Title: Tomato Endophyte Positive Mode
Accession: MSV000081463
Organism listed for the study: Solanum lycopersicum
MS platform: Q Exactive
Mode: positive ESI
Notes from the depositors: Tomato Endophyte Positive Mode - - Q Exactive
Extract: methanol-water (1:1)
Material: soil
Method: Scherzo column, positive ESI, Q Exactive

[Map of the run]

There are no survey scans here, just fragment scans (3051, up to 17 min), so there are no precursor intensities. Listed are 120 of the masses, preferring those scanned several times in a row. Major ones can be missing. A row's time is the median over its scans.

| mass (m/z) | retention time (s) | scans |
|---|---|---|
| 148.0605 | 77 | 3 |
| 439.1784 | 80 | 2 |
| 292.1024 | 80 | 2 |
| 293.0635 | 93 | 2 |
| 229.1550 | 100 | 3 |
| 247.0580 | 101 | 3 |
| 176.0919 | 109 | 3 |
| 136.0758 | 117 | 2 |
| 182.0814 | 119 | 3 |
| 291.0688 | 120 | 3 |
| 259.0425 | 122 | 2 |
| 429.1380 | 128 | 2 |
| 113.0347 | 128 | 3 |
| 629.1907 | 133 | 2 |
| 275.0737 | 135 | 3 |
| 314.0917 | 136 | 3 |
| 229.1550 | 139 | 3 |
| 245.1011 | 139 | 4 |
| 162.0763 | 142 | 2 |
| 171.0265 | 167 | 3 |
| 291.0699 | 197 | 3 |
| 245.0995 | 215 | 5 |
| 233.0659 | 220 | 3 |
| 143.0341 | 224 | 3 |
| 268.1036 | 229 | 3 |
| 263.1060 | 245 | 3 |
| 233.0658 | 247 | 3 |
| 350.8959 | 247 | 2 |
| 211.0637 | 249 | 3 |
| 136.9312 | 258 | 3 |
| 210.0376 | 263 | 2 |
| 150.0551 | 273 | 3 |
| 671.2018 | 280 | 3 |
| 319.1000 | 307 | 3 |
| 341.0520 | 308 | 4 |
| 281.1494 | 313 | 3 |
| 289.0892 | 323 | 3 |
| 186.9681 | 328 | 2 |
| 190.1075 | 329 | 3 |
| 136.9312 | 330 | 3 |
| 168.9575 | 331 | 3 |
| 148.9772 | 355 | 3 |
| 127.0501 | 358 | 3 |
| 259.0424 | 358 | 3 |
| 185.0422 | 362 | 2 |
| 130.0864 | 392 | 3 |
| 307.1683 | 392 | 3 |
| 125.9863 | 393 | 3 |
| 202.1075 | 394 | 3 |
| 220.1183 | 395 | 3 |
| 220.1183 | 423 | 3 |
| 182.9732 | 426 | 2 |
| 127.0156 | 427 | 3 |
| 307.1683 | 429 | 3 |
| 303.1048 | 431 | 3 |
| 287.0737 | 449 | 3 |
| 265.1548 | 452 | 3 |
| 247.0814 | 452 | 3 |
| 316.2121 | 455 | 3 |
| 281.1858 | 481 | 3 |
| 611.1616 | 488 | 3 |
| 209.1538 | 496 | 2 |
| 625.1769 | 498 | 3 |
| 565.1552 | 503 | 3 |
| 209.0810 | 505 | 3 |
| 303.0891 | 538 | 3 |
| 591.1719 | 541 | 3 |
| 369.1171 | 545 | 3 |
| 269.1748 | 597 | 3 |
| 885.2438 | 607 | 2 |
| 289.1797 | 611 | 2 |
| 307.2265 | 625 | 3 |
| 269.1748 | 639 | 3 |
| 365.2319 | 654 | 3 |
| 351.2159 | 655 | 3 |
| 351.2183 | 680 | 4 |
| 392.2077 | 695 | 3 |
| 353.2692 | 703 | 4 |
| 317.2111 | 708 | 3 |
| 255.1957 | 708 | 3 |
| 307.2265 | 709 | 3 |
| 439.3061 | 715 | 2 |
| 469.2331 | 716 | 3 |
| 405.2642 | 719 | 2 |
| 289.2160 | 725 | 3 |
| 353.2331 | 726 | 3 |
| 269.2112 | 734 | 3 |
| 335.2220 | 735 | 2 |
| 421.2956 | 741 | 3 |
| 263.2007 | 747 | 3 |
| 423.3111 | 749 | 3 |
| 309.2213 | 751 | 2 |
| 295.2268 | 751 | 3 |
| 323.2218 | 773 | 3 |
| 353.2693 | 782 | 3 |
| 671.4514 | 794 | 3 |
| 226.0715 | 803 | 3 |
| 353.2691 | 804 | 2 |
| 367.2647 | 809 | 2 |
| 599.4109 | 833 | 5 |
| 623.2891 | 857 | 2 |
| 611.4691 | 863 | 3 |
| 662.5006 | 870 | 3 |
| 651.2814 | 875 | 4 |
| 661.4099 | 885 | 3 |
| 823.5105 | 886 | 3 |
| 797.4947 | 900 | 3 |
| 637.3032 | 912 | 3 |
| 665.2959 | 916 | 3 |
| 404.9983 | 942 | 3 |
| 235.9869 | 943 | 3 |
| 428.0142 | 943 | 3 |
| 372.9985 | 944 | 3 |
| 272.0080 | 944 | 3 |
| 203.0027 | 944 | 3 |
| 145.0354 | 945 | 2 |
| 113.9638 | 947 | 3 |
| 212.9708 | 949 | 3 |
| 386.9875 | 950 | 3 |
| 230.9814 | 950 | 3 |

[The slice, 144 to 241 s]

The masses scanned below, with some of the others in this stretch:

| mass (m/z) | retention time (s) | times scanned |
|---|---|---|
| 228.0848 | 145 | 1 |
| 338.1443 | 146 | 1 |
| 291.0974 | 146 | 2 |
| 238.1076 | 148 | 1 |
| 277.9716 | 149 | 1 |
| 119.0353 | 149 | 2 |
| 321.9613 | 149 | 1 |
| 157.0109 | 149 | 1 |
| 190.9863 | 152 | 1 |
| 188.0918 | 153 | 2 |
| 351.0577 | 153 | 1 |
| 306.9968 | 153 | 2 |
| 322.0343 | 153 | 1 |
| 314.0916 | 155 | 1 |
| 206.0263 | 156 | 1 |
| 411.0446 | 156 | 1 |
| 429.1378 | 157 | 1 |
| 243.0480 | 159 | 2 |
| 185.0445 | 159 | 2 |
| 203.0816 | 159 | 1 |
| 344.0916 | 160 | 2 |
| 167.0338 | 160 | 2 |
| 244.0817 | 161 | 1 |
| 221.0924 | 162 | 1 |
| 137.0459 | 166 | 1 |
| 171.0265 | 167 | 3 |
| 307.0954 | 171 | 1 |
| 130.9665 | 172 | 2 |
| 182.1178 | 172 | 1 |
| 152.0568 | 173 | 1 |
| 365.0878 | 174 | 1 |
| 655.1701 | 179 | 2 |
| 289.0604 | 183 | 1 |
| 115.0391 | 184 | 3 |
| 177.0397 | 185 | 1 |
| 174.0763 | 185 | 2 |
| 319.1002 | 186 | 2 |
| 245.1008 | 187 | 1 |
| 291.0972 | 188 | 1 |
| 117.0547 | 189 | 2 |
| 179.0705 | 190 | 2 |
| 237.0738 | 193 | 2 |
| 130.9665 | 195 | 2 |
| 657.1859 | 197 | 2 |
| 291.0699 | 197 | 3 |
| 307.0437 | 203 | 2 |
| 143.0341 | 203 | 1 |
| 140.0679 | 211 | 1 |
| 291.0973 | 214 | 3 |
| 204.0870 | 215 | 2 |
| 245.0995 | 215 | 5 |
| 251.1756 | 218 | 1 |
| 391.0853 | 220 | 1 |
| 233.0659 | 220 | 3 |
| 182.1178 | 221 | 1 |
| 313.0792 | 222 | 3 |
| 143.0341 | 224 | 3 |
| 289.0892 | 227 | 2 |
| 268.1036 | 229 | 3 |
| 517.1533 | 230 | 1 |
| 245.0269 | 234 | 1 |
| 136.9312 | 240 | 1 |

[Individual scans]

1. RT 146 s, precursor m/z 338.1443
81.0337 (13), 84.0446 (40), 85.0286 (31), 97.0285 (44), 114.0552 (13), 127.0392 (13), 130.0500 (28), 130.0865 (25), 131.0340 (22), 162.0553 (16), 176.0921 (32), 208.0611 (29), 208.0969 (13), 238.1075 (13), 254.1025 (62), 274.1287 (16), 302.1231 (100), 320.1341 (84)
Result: Likely formula C13H23NO9 ([M+H]+, ion C13H24NO9+).
Candidates for C13H23NO9 [M+H]+, with the chance of each:
CCOC(=O)CCC(NCC(=O)C(O)C(O)C(O)CO)C(=O)O (in silico), p=0.15
other, p=0.85
Peaks:
320.1341 C13H22NO8+
302.1231 C13H20NO7+
274.1287 C12H20NO6+
254.1025 C12H16NO5+
238.1075 C12H16NO4+
208.0969 C11H14NO3+
208.0611 C10H10NO4+
176.0921 C7H14NO4+
162.0553 C9H8NO2+
131.0340 C5H7O4+
130.0865 C6H12NO2+
130.0500 C5H8NO3+
127.0392 C6H7O3+
114.0552 C5H8NO2+
97.0285 C5H5O2+
85.0286 C4H5O2+
84.0446 C4H6NO+
81.0337 C5H5O+

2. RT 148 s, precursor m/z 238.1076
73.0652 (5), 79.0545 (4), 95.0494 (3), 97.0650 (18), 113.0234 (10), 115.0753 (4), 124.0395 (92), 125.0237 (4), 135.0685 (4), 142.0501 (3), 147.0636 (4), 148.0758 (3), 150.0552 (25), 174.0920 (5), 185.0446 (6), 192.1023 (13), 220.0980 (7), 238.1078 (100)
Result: Composition C12H16NO4+; not identified further.
Peaks:
238.1078 precursor
220.0980 C12H14NO3+
192.1023 C11H14NO2+
174.0920 C11H12NO+
150.0552 C8H8NO2+
125.0237 C6H5O3+
124.0395 C6H6NO2+
115.0753 C6H11O2+
113.0234 C5H5O3+
97.0650 C6H9O+
79.0545 C6H7+
73.0652 C4H9O+

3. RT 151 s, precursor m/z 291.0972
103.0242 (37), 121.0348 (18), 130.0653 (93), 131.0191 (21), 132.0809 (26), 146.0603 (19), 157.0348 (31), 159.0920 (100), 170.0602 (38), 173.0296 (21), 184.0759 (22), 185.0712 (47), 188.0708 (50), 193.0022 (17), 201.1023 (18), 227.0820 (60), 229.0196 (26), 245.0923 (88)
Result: [M+H]+ of C14H14N2O5; probably Malonyltryptophan, O=C(O)CC(=O)NC(Cc1c[nH]c2ccccc12)C(=O)O or a near isomer. Class: Carboxylic acids and derivatives.
Candidates for C14H14N2O5 [M+H]+, with the chance of each:
Malonyltryptophan, O=C(O)CC(=O)NC(Cc1c[nH]c2ccccc12)C(=O)O, p=0.33
other, p=0.67
Peaks:
245.0923 C13H13N2O3+
227.0820 C13H11N2O2+
201.1023 C12H13N2O+
188.0708 C11H10NO2+
185.0712 C11H9N2O+
184.0759 C12H10NO+
170.0602 C11H8NO+
159.0920 C10H11N2+
146.0603 C9H8NO+
132.0809 C9H10N+
130.0653 C9H8N+

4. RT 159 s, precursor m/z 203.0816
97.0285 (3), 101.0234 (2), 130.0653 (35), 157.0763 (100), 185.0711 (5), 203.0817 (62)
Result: Composition C11H11N2O2+; not identified further.
Candidates for C11H10N2O2 [M+H]+, with the chance of each:
Imino-tryptophan, N=C(Cc1c[nH]c2ccccc12)C(=O)O, p=0.10
other, p=0.90
Peaks:
203.0817 precursor
185.0711 C11H9N2O+
157.0763 C10H9N2+
130.0653 C9H8N+

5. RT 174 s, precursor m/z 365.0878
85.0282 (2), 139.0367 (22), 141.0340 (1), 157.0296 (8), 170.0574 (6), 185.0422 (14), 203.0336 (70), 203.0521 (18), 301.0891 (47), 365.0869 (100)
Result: Likely formula C12H22O9S ([M+Na]+, ion C12H22NaO9S+).
Candidates for C12H22O9S [M+Na]+, with the chance of each:
C[S+]([O-])CCCC(OC1OC(CO)C(O)C(O)C1O)C(=O)O (in silico), p=0.11
other, p=0.89
Peaks:
365.0869 precursor
301.0891 C11H18NaO8+
203.0521 C6H12NaO6+
139.0367 C5H8NaO3+

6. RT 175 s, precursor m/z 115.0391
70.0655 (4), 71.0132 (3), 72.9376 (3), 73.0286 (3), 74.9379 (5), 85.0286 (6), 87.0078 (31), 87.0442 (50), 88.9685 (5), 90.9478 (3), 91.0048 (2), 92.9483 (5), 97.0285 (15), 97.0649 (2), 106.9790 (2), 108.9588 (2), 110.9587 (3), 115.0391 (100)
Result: Likely formula C5H6O3 ([M+H]+, ion C5H7O3+).
Candidates for C5H6O3 [M+H]+, with the chance of each:
2,3-dihydro-1,4-dioxepin-5-one, O=C1C=COCCO1, p=0.10
2H-pyran-4,5-diol, OC1=CCOC=C1O, p=0.03
other, p=0.87
Peaks:
115.0391 precursor
97.0285 C5H5O2+
87.0442 C4H7O2+
87.0078 C3H3O3+
85.0286 C4H5O2+
73.0286 C3H5O2+
71.0132 C3H3O2+

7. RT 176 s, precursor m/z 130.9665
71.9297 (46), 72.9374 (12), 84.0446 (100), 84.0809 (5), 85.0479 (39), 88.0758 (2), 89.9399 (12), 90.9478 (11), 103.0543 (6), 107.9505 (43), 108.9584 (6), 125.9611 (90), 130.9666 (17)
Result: Probably not a sample metabolite as such: iron adduct ion, FeC2H5NO2+.

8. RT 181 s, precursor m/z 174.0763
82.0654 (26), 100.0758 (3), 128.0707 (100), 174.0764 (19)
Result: Likely formula C7H11NO4 ([M+H]+, ion C7H12NO4+).
Peaks:
174.0764 precursor
128.0707 C6H10NO2+
82.0654 C5H8N+

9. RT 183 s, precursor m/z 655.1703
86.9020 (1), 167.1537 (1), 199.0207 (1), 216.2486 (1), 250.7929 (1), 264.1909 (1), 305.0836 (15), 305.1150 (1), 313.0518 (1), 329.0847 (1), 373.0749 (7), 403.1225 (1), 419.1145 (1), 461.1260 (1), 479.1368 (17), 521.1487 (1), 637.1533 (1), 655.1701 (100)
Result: Likely formula C23H36O20 ([M+Na]+, ion C23H36NaO20+).
Peaks:
655.1701 precursor
479.1368 C17H28NaO14+
461.1260 C17H26NaO13+
373.0749 C13H18NaO11+
329.0847 C12H18NaO9+
305.0836 C10H18NaO9+

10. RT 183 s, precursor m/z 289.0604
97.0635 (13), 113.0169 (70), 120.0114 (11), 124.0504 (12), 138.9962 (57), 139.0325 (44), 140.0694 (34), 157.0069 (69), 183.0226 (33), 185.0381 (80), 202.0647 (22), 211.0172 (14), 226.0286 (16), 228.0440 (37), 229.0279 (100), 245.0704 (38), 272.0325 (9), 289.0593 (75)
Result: Likely formula C9H12N4O5S ([M+H]+, ion C9H13N4O5S+).
Peaks:
289.0593 precursor
245.0704 C8H13N4O3S+
229.0279 C8H9N2O4S+
228.0440 C8H10N3O3S+
226.0286 C8H8N3O3S+
211.0172 C8H7N2O3S+
202.0647 C7H12N3O2S+
185.0381 C7H9N2O2S+
183.0226 C7H7N2O2S+
157.0069 C5H5N2O2S+
140.0694 C5H8N4O+•
139.0325 C6H7N2S+
138.9962 C5H3N2OS+
124.0504 C5H6N3O+
120.0114 C3H6NO2S+
113.0169 C4H5N2S+

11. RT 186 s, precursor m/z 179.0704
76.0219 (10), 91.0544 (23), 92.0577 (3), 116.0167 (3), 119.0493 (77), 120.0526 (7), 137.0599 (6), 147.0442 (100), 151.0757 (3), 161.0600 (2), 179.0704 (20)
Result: [M+H]+ of C10H10O3; a weak lead is Methyl 4-hydroxycinnamate, COC(=O)C=Cc1ccc(O)cc1 or something close to it.
Candidates for C10H10O3 [M+H]+, with the chance of each:
Methyl 4-hydroxycinnamate, COC(=O)C=Cc1ccc(O)cc1, p=0.33
other, p=0.67
Peaks:
179.0704 precursor
147.0442 C9H7O2+
137.0599 C8H9O2+
119.0493 C8H7O+
91.0544 C7H7+

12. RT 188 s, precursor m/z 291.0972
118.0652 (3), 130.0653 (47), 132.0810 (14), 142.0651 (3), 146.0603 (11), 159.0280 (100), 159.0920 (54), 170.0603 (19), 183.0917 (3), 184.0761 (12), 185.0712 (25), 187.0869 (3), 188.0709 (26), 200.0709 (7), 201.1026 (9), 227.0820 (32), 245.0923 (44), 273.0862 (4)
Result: Tentatively Malonyltryptophan, O=C(O)CC(=O)NC(Cc1c[nH]c2ccccc12)C(=O)O (C14H14N2O5, [M+H]+). This scan alone may not settle the call.
Candidates for C14H14N2O5 [M+H]+, with the chance of each:
Malonyltryptophan, O=C(O)CC(=O)NC(Cc1c[nH]c2ccccc12)C(=O)O, p=0.54
other, p=0.46
Peaks:
273.0862 C14H13N2O4+
245.0923 C13H13N2O3+
227.0820 C13H11N2O2+
201.1026 C12H13N2O+
200.0709 C12H10NO2+
188.0709 C11H10NO2+
185.0712 C11H9N2O+
184.0761 C12H10NO+
170.0603 C11H8NO+
159.0920 C10H11N2+
159.0280 C6H7O5+
146.0603 C9H8NO+
132.0810 C9H10N+
130.0653 C9H8N+

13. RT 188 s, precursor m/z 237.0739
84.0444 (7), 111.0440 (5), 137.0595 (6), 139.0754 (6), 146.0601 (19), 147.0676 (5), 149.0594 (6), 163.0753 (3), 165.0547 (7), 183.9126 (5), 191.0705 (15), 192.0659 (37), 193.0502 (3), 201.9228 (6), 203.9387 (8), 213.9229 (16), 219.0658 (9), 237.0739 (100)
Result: Low-mass fragments fit 111.0440 C6H7O2+, 84.0444 C4H6NO+. Commonly read as 84.0444 (glutamate or glutamine fragment), though other structures fit. Formula: undetermined. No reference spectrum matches.

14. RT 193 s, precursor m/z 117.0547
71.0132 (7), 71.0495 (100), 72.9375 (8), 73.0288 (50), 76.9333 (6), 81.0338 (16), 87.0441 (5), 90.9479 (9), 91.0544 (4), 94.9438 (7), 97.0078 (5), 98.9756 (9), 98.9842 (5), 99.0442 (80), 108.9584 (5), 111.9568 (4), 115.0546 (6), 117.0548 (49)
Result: Likely formula C5H8O3 ([M+H]+, ion C5H9O3+).
Peaks:
117.0548 precursor
99.0442 C5H7O2+
87.0441 C4H7O2+
81.0338 C5H5O+
73.0288 C3H5O2+
71.0495 C4H7O+
71.0132 C3H3O2+

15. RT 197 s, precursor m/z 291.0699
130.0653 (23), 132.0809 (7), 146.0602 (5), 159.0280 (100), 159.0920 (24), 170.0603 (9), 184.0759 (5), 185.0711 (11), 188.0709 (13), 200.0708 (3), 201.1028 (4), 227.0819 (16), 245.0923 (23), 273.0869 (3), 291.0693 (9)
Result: [M+Na]+ of C10H12N4O5, probably Inosine, O=c1nc[nH]c2c1ncn2C1OC(CO)C(O)C1O. Class: Purine nucleosides. This ion alone may not settle the call.
Peaks:
291.0693 precursor
159.0920 C10H11N2+
159.0280 C5H4N4NaO+
146.0602 C9H8NO+
132.0809 C9H10N+
130.0653 C9H8N+

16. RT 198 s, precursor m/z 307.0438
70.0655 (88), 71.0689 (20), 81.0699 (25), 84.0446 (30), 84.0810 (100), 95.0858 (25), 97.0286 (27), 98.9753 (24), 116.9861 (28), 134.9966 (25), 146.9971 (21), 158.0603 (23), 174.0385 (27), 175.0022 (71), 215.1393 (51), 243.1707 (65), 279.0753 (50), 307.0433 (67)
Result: Tentative composition C10H12KN4O5+. This ion alone may not settle the call.
Peaks:
307.0433 precursor
175.0022 C5H4KN4O+
174.0385 C4H6N4O4+•
134.9966 C4H4KN2O+
116.9861 C4H2KN2+
97.0286 C5H5O2+
95.0858 C7H11+
84.0810 C5H10N+
84.0446 C4H6NO+
81.0699 C6H9+
70.0655 C4H8N+

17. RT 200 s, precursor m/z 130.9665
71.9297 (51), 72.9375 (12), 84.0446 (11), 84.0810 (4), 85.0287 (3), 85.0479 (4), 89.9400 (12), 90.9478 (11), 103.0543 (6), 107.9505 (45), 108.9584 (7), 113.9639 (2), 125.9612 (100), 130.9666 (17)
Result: Reads as inorganic or metal-containing ion.

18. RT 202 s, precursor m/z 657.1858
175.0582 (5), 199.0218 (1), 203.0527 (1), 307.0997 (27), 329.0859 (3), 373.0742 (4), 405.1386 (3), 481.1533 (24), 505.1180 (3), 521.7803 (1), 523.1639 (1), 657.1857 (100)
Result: Likely formula C23H38O20 ([M+Na]+, ion C23H38NaO20+).
Peaks:
657.1857 precursor
481.1533 C17H30NaO14+
373.0742 C13H18NaO11+
307.0997 C10H20NaO9+
175.0582 C5H12NaO5+

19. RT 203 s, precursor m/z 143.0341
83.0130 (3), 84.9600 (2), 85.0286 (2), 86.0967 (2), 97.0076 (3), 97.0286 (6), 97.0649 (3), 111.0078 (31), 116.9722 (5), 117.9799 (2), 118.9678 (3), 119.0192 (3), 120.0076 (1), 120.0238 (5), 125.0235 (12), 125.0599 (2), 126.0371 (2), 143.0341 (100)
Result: Likely formula C6H6O4 ([M+H]+, ion C6H7O4+).
Peaks:
143.0341 precursor
125.0235 C6H5O3+
111.0078 C5H3O3+
97.0286 C5H5O2+
85.0286 C4H5O2+
83.0130 C4H3O2+

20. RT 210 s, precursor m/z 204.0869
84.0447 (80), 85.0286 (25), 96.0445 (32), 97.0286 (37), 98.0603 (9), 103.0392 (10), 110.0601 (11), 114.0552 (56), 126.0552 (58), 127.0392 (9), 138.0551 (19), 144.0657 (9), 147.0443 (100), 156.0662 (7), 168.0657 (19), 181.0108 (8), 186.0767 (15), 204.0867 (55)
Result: Composition C8H14NO5+; not identified further.
Peaks:
204.0867 precursor
186.0767 C8H12NO4+
168.0657 C8H10NO3+
156.0662 C7H10NO3+
144.0657 C6H10NO3+
138.0551 C7H8NO2+
127.0392 C6H7O3+
126.0552 C6H8NO2+
114.0552 C5H8NO2+
110.0601 C6H8NO+
103.0392 C4H7O3+
98.0603 C5H8NO+
97.0286 C5H5O2+
96.0445 C5H6NO+
85.0286 C4H5O2+
84.0447 C4H6NO+

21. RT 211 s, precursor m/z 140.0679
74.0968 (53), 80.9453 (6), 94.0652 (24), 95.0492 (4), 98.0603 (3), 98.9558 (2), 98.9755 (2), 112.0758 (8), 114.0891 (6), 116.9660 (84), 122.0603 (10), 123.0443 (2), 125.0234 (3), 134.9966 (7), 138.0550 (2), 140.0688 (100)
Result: Reads as inorganic or metal-containing ion. This scan alone may not settle the call.

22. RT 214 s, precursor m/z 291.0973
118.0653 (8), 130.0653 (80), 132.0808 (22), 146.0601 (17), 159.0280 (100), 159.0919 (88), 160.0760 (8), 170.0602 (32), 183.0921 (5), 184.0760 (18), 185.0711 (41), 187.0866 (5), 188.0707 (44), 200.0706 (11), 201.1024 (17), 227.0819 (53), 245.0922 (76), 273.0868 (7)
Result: Tentative composition C14H15N2O5+. This scan alone may not settle the call.
Peaks:
273.0868 C14H13N2O4+
245.0922 C13H13N2O3+
227.0819 C13H11N2O2+
201.1024 C12H13N2O+
200.0706 C12H10NO2+
188.0707 C11H10NO2+
187.0866 C11H11N2O+
185.0711 C11H9N2O+
184.0760 C12H10NO+
183.0921 C12H11N2+
170.0602 C11H8NO+
160.0760 C10H10NO+
159.0919 C10H11N2+
146.0601 C9H8NO+
132.0808 C9H10N+
130.0653 C9H8N+
118.0653 C8H8N+

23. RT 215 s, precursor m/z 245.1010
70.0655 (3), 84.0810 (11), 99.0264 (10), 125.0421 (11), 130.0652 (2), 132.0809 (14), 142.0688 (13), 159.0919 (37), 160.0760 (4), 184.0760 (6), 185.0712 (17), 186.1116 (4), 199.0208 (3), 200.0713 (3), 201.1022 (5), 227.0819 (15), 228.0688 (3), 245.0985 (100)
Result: Low-mass fragments fit 84.0810 C5H10N+, 70.0655 C4H8N+. Commonly read as 84.0810 (lysine or pipecolate immonium), though other structures fit. Formula: undetermined. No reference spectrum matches.

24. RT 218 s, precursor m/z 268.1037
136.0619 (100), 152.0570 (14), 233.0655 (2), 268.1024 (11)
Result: Likely formula C10H13N5O4 ([M+H]+, ion C10H14N5O4+).
Candidates for C10H13N5O4 [M+H]+, with the chance of each:
Adenosine, Nc1ncnc2c1ncn2C1OC(CO)C(O)C1O, p=0.21
2-(hydroxymethyl)-5-(2-imino-1H-purin-9-yl)oxolane-3,4-diol, N=c1nc2c(c[nH]1)ncn2C1OC(CO)C(O)C1O, p=0.05
2-(6-aminopurin-9-yl)-5-methoxyoxolane-3,4-diol, COC1OC(n2cnc3c(N)ncnc32)C(O)C1O, p=0.05
other, p=0.69
Peaks:
268.1024 precursor
152.0570 C5H6N5O+
136.0619 C5H6N5+

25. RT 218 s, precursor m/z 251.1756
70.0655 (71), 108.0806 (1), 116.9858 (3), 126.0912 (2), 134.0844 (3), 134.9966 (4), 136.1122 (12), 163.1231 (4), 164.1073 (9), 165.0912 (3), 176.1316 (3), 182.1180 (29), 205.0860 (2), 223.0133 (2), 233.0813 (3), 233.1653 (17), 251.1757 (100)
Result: Composition C14H23N2O2+; not identified further.
Peaks:
251.1757 precursor
233.1653 C14H21N2O+
182.1180 C10H16NO2+
164.1073 C10H14NO+
163.1231 C10H15N2+
136.1122 C9H14N+
70.0655 C4H8N+

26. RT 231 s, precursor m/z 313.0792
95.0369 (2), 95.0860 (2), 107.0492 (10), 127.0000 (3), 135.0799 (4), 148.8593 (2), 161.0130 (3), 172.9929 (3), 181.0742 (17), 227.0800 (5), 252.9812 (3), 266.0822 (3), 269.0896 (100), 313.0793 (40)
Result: [M+Na]+ of C14H14N2O5; probably Malonyltryptophan, O=C(O)CC(=O)NC(Cc1c[nH]c2ccccc12)C(=O)O or a near isomer.
Candidates for C14H14N2O5 [M+Na]+, with the chance of each:
Malonyltryptophan, O=C(O)CC(=O)NC(Cc1c[nH]c2ccccc12)C(=O)O, p=0.30
other, p=0.70
Peaks:
313.0793 precursor
269.0896 C13H14N2NaO3+
227.0800 C11H12N2NaO2+
181.0742 C10H10N2Na+
135.0799 C9H11O+
107.0492 C7H7O+

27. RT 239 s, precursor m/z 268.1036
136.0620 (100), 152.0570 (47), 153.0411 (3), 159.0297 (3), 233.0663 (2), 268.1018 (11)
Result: [M+H]+ of C10H13N5O4; probably Adenosine, Nc1ncnc2c1ncn2C1OC(CO)C(O)C1O or a near isomer.
Candidates for C10H13N5O4 [M+H]+, with the chance of each:
Adenosine, Nc1ncnc2c1ncn2C1OC(CO)C(O)C1O, p=0.41
other, p=0.59
Peaks:
268.1018 precursor
152.0570 C5H6N5O+
136.0620 C5H6N5+

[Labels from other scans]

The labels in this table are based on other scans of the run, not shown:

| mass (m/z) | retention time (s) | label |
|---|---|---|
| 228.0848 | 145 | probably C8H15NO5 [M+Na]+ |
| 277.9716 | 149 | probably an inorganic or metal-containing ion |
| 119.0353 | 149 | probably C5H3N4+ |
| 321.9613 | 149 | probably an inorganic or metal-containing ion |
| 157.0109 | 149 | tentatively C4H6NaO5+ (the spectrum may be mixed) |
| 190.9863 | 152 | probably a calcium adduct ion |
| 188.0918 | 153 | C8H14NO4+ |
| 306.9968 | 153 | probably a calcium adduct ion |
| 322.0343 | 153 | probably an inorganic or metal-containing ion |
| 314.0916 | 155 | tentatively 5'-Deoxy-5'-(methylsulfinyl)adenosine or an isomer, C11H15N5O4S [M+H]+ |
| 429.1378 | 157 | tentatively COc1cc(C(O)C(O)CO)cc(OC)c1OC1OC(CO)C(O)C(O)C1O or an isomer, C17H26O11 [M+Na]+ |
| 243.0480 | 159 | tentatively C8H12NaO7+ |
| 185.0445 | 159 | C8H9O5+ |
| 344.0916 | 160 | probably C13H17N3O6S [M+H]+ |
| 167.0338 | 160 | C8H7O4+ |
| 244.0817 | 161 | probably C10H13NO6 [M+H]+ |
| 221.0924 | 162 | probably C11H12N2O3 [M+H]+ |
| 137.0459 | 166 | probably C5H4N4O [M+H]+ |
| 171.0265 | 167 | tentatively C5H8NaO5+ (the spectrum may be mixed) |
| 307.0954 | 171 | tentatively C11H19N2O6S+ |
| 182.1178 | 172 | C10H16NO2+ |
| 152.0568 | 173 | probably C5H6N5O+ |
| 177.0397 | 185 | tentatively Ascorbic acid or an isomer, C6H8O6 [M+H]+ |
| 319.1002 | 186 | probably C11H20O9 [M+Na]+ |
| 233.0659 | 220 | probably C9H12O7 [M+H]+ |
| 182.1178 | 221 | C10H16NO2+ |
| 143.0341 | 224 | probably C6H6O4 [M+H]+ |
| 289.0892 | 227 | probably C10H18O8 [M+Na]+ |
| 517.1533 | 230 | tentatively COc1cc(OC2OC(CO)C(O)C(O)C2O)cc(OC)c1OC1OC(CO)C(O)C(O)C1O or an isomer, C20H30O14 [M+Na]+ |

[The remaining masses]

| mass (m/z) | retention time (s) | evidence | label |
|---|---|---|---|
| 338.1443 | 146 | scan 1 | probably C13H23NO9 [M+H]+ |
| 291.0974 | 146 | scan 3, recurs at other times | likely Malonyltryptophan or an isomer, C14H14N2O5 [M+H]+ (perhaps background, or a peak's tail) |
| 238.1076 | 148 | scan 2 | C12H16NO4+ |
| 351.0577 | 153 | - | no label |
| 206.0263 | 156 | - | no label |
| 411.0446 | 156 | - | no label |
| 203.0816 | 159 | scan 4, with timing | probably [M+H-H2O]+ of the molecule that gives 221.0924 (C11H12N2O3) |
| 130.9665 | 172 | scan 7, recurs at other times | probably an iron adduct ion (perhaps background, or a peak's tail) |
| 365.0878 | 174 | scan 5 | probably C12H22O9S [M+Na]+ |
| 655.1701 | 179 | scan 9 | probably C23H36O20 [M+Na]+ |
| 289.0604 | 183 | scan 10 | probably C9H12N4O5S [M+H]+ |
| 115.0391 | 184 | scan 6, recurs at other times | probably C5H6O3 [M+H]+ (perhaps background, or a peak's tail) |
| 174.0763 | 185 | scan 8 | probably C7H11NO4 [M+H]+ |
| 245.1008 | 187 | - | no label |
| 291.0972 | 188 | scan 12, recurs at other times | tentatively Malonyltryptophan, C14H14N2O5 [M+H]+ (perhaps background, or a peak's tail) |
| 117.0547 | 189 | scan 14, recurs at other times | probably C5H8O3 [M+H]+ (perhaps background, or a peak's tail) |
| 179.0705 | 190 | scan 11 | tentatively Methyl 4-hydroxycinnamate or an isomer, C10H10O3 [M+H]+ |
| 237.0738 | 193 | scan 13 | no label |
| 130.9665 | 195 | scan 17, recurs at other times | probably an inorganic or metal-containing ion (perhaps background, or a peak's tail) |
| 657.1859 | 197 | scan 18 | probably C23H38O20 [M+Na]+ |
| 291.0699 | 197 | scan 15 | likely Inosine, C10H12N4O5 [M+Na]+ |
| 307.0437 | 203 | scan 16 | tentatively C10H12KN4O5+ |
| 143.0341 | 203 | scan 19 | probably C6H6O4 [M+H]+ |
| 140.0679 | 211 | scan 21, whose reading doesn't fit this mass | no label |
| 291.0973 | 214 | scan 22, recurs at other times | tentatively C14H15N2O5+ (perhaps background, or a peak's tail) |
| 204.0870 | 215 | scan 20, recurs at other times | C8H14NO5+ (perhaps background, or a peak's tail) |
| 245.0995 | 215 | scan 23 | no label |
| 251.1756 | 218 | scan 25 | C14H23N2O2+ |
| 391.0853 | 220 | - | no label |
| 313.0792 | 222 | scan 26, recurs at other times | likely Malonyltryptophan or an isomer, C14H14N2O5 [M+Na]+ (perhaps background, or a peak's tail) |
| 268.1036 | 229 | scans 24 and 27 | likely Adenosine or an isomer, C10H13N5O4 [M+H]+ |
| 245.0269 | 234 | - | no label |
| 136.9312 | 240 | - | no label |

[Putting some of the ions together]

- At 162 s, 2 masses probably come from one molecule, C11H12N2O3: 221.0924 [M+H]+ and 203.0816 [M+H-H2O]+.